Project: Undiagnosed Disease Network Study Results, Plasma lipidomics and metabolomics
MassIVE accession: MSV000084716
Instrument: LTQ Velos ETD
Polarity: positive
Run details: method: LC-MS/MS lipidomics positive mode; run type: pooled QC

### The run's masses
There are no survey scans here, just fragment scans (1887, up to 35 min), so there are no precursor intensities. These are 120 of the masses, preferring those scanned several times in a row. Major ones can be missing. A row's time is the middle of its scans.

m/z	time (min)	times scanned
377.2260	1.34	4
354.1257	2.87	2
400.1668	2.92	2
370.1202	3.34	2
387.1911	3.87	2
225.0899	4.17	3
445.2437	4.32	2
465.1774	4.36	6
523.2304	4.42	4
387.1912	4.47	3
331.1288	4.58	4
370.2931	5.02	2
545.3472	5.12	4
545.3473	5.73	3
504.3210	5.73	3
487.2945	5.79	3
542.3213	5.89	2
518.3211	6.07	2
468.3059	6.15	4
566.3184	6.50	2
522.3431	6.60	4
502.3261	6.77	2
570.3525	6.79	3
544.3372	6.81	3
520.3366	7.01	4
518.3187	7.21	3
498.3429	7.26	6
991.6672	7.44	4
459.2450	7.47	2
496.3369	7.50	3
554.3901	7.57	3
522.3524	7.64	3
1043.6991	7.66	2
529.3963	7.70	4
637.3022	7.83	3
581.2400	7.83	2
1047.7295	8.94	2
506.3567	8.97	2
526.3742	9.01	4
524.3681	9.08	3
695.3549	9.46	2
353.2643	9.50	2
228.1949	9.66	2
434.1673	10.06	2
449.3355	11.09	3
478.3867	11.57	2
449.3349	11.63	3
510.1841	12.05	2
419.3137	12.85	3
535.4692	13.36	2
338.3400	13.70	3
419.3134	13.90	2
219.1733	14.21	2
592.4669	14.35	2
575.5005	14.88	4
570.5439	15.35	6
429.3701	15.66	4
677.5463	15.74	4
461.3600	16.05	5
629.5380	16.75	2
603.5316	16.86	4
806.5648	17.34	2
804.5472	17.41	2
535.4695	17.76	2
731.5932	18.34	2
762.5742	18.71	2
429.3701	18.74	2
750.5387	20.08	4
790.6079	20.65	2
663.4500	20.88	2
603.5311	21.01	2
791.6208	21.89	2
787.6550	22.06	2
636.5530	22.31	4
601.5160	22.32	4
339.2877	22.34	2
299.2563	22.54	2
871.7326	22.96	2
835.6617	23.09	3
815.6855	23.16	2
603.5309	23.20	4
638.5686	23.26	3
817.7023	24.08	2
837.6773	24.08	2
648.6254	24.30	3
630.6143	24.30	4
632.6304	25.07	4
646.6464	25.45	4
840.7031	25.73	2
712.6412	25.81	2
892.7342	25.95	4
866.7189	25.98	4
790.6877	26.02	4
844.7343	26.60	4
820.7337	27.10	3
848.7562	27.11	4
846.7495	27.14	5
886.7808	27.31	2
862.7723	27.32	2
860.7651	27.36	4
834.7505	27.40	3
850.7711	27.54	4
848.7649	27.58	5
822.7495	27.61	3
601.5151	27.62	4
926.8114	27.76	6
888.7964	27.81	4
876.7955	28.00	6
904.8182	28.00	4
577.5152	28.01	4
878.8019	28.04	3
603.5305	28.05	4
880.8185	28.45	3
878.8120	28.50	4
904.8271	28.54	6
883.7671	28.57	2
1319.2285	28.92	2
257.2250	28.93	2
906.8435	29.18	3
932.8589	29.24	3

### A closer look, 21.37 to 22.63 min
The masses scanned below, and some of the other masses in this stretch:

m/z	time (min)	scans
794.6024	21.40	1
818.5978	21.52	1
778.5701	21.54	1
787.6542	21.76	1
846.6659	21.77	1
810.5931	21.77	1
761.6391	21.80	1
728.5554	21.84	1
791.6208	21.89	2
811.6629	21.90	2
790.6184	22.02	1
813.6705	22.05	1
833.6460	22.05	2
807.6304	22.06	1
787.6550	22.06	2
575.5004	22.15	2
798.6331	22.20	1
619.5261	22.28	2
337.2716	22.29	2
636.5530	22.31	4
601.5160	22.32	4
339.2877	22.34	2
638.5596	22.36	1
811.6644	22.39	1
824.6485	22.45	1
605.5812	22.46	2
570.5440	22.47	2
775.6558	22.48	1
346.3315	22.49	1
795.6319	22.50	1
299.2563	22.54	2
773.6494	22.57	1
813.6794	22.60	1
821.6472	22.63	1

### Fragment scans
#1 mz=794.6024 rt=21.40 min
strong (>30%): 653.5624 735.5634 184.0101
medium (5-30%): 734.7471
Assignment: Best ion formula, uncertain: C46H85NO7P+. This scan alone may not settle the call.
Peaks: m/z 653.5624 C40H78O4P+

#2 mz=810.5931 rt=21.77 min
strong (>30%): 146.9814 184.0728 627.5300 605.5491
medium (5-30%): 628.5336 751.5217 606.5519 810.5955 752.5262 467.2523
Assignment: Best ion formula, uncertain: C44H86NNaO8P+. This scan alone may not settle the call.
Peaks: m/z 810.5955 precursor | m/z 751.5217 C41H77NaO8P+ (C3H9N lost) | m/z 627.5300 C39H72NaO4+ | m/z 605.5491 C39H73O4+ | m/z 467.2523 C23H41NaO6P+ | m/z 146.9814 C2H5NaO4P+

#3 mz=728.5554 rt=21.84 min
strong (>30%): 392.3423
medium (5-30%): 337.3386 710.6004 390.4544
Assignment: Likely the lipid PE 36:1 (C41H80NO8P, [M+H-H2O]+). This scan alone may not settle the call.

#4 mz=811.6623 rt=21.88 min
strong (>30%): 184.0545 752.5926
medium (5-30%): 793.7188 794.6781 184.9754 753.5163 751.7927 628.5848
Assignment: Best ion formula, uncertain: C47H92N2O6P+. This scan alone may not settle the call. Some main peaks are unassigned, so the spectrum may be mixed.

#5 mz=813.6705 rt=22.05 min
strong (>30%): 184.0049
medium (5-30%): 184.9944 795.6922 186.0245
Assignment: Best ion formula, uncertain: C47H92N2O6P+. What was isolated is the M+2 isotope of that ion.

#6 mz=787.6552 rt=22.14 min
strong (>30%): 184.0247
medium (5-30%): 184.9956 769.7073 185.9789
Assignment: Tentatively the lipid SM 40:2;O2 (C45H89N2O6P, [M+H]+). What was isolated is the M+2 isotope of that ion.

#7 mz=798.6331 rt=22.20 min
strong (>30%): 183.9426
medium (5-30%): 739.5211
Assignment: Best ion formula, uncertain: C46H89NO7P+. This scan alone may not settle the call. Some main peaks are unassigned, so the spectrum may be mixed.

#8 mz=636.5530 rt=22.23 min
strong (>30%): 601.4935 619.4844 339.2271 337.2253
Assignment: Best ion formula, uncertain: C39H74NO5+. Some main peaks are unassigned, so the spectrum may be mixed.

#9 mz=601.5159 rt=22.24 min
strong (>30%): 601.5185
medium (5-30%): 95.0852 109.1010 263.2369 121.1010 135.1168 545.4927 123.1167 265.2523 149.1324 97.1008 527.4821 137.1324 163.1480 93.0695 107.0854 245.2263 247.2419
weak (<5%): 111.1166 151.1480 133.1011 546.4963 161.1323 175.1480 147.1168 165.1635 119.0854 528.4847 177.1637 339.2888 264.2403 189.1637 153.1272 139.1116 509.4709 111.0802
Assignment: Best ion formula, uncertain: C39H69O4+.
Peaks: m/z 601.5185 precursor | m/z 545.4927 C36H65O3+ (C3H4O lost) | m/z 527.4821 C36H63O2+ (C3H6O2 lost) | m/z 509.4709 C36H61O+ (C3H8O3 lost) | m/z 339.2888 C21H39O3+ | m/z 265.2523 C18H33O+ | m/z 263.2369 C18H31O+ | m/z 247.2419 C18H31+ | m/z 245.2263 C18H29+ | m/z 189.1637 C14H21+ | m/z 177.1637 C13H21+ | m/z 175.1480 C13H19+ | m/z 165.1635 C12H21+ | m/z 163.1480 C12H19+ | m/z 161.1323 C12H17+ | m/z 153.1272 C10H17O+ | m/z 151.1480 C11H19+ | m/z 149.1324 C11H17+ | m/z 147.1168 C11H15+ | m/z 139.1116 C9H15O+ | m/z 137.1324 C10H17+ | m/z 135.1168 C10H15+ | m/z 133.1011 C10H13+ | m/z 123.1167 C9H15+ | m/z 121.1010 C9H13+ | m/z 119.0854 C9H11+ | m/z 111.1166 C8H15+ | m/z 111.0802 C7H11O+ | m/z 109.1010 C8H13+ | m/z 107.0854 C8H11+ | m/z 97.1008 C7H13+ | m/z 95.0852 C7H11+ | m/z 93.0695 C7H9+

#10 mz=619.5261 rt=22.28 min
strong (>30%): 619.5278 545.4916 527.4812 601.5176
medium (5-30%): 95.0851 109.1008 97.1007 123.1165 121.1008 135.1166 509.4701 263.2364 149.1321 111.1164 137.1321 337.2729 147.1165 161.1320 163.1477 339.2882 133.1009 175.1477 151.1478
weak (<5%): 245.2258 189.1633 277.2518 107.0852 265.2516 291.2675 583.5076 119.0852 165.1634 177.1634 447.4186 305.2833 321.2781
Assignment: C39H71O5+; most likely C39H70O5 as [M+H]+. No structure assigned.
Peaks: m/z 619.5278 precursor | m/z 601.5176 C39H69O4+ (H2O lost) | m/z 583.5076 C39H67O3+ (2 H2O lost) | m/z 545.4916 C36H65O3+ (C3H6O2 lost) | m/z 527.4812 C36H63O2+ (C3H8O3 lost) | m/z 509.4701 C36H61O+ | m/z 447.4186 C30H55O2+ | m/z 339.2882 C21H39O3+ | m/z 337.2729 C21H37O3+ | m/z 321.2781 C21H37O2+ | m/z 305.2833 C21H37O+ | m/z 291.2675 C20H35O+ | m/z 277.2518 C19H33O+ | m/z 265.2516 C18H33O+ | m/z 263.2364 C18H31O+ | m/z 245.2258 C18H29+ | m/z 189.1633 C14H21+ | m/z 177.1634 C13H21+ | m/z 175.1477 C13H19+ | m/z 165.1634 C12H21+ | m/z 163.1477 C12H19+ | m/z 161.1320 C12H17+ | m/z 151.1478 C11H19+ | m/z 149.1321 C11H17+ | m/z 147.1165 C11H15+ | m/z 137.1321 C10H17+ | m/z 135.1166 C10H15+ | m/z 133.1009 C10H13+ | m/z 123.1165 C9H15+ | m/z 121.1008 C9H13+ | m/z 119.0852 C9H11+ | m/z 111.1164 C8H15+ | m/z 109.1008 C8H13+ | m/z 107.0852 C8H11+ | m/z 97.1007 C7H13+ | m/z 95.0851 C7H11+

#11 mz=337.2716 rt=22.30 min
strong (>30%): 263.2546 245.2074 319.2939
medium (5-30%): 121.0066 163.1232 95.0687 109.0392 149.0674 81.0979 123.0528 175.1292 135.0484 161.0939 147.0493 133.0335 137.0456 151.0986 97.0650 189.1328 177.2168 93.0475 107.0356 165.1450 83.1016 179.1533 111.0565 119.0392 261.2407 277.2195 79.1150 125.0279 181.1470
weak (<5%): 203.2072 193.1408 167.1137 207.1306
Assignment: Ion formula C21H37O3+; adduct and structure open. This scan alone may not settle the call. Some main peaks are unassigned, so the spectrum may be mixed.

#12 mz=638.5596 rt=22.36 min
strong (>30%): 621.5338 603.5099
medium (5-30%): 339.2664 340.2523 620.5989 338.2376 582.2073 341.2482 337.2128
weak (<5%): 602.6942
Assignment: Ranked ion formulas (unconfirmed): C41H72N3O2+ 0.36; C39H77NO3P+ 0.13. Losses from the precursor: NH3 to 621.5338.

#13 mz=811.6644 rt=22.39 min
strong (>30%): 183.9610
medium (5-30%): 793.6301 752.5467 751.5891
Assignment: Best ion formula, uncertain: C47H92N2O6P+. This scan alone may not settle the call. Some main peaks are unassigned, so the spectrum may be mixed.

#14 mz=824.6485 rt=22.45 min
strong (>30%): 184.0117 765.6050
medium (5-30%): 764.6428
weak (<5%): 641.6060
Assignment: Best ion formula, uncertain: C48H91NO7P+. Likely class: Glycerophospholipids. This scan alone may not settle the call.
Peaks: m/z 764.6428 C47H89O5P+•

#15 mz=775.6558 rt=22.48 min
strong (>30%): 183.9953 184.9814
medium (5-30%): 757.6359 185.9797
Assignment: Best ion formula, uncertain: C44H90N2O6P+. What was isolated is the M+2 isotope of that ion.

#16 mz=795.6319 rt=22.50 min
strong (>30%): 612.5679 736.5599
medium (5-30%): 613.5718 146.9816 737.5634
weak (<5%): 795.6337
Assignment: C44H89N2NaO6P+; most likely C44H89N2O6P as [M+Na]+. No structure assigned. Likely class: Sphingolipids.
Peaks: m/z 795.6337 precursor | m/z 736.5599 C41H80NNaO6P+ (C3H9N lost) | m/z 146.9816 C2H5NaO4P+

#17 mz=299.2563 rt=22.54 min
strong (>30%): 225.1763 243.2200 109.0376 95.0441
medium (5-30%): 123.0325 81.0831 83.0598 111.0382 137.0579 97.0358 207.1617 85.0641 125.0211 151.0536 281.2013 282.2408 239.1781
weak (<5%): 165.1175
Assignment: Best ion formula, uncertain: C18H35O3+. Some main peaks are unassigned, so the spectrum may be mixed.

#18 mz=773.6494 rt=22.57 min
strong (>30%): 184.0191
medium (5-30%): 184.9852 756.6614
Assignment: Comes out with scan 16, and together they fit one molecule, C44H89N2O6P, as [M+Na]+ there and [M+H]+ here. So this ion is probably C44H90N2O6P+.

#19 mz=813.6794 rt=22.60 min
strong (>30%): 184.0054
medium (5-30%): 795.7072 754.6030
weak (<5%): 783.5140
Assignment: Best ion formula, uncertain: C47H94N2O6P+. This scan alone may not settle the call. Some main peaks are unassigned, so the spectrum may be mixed.

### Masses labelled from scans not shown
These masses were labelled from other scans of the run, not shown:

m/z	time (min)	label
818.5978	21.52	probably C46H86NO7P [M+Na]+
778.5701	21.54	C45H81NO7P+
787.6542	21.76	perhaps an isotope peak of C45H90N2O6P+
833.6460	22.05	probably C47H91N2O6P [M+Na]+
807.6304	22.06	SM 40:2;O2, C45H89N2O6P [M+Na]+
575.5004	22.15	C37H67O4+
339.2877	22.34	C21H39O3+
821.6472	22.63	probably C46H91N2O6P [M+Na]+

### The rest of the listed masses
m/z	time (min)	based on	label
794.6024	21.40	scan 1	tentatively C46H85NO7P+
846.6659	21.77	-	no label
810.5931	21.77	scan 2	tentatively C44H86NNaO8P+
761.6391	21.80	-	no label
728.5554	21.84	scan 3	likely PE 36:1, C41H80NO8P [M+H-H2O]+
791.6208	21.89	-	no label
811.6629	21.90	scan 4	tentatively C47H92N2O6P+ (the spectrum may be mixed)
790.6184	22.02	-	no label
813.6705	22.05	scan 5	perhaps an isotope peak of C47H92N2O6P+
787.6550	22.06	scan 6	perhaps an isotope peak of C45H90N2O6P+
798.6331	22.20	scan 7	tentatively C46H89NO7P+ (the spectrum may be mixed)
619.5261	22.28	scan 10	probably C39H70O5 [M+H]+
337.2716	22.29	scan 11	probably C21H37O3+ (the spectrum may be mixed)
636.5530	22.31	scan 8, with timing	probably [M+NH4]+ of the molecule that gives 619.5261 (C39H70O5)
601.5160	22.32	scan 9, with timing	probably [M+H-H2O]+ of the molecule that gives 619.5261 (C39H70O5)
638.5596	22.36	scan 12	no label
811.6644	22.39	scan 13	tentatively C47H92N2O6P+ (the spectrum may be mixed)
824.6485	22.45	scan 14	tentatively C48H91NO7P+
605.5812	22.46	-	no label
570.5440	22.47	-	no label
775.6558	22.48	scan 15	perhaps an isotope peak of C44H90N2O6P+
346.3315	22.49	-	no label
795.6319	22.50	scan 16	probably C44H89N2O6P [M+Na]+
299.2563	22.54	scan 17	tentatively C18H35O3+ (the spectrum may be mixed)
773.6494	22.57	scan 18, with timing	probably [M+H]+ of the molecule that gives 795.6319 (C44H89N2O6P)
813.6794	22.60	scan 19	tentatively C47H94N2O6P+ (the spectrum may be mixed)

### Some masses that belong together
- At 22.28 min, 3 masses probably come from one molecule, C39H70O5: 619.5261 [M+H]+, 636.5530 [M+NH4]+ and 601.5160 [M+H-H2O]+.
- At 22.50 min, 2 masses probably come from one molecule, C44H89N2O6P: 795.6319 [M+Na]+ and 773.6494 [M+H]+.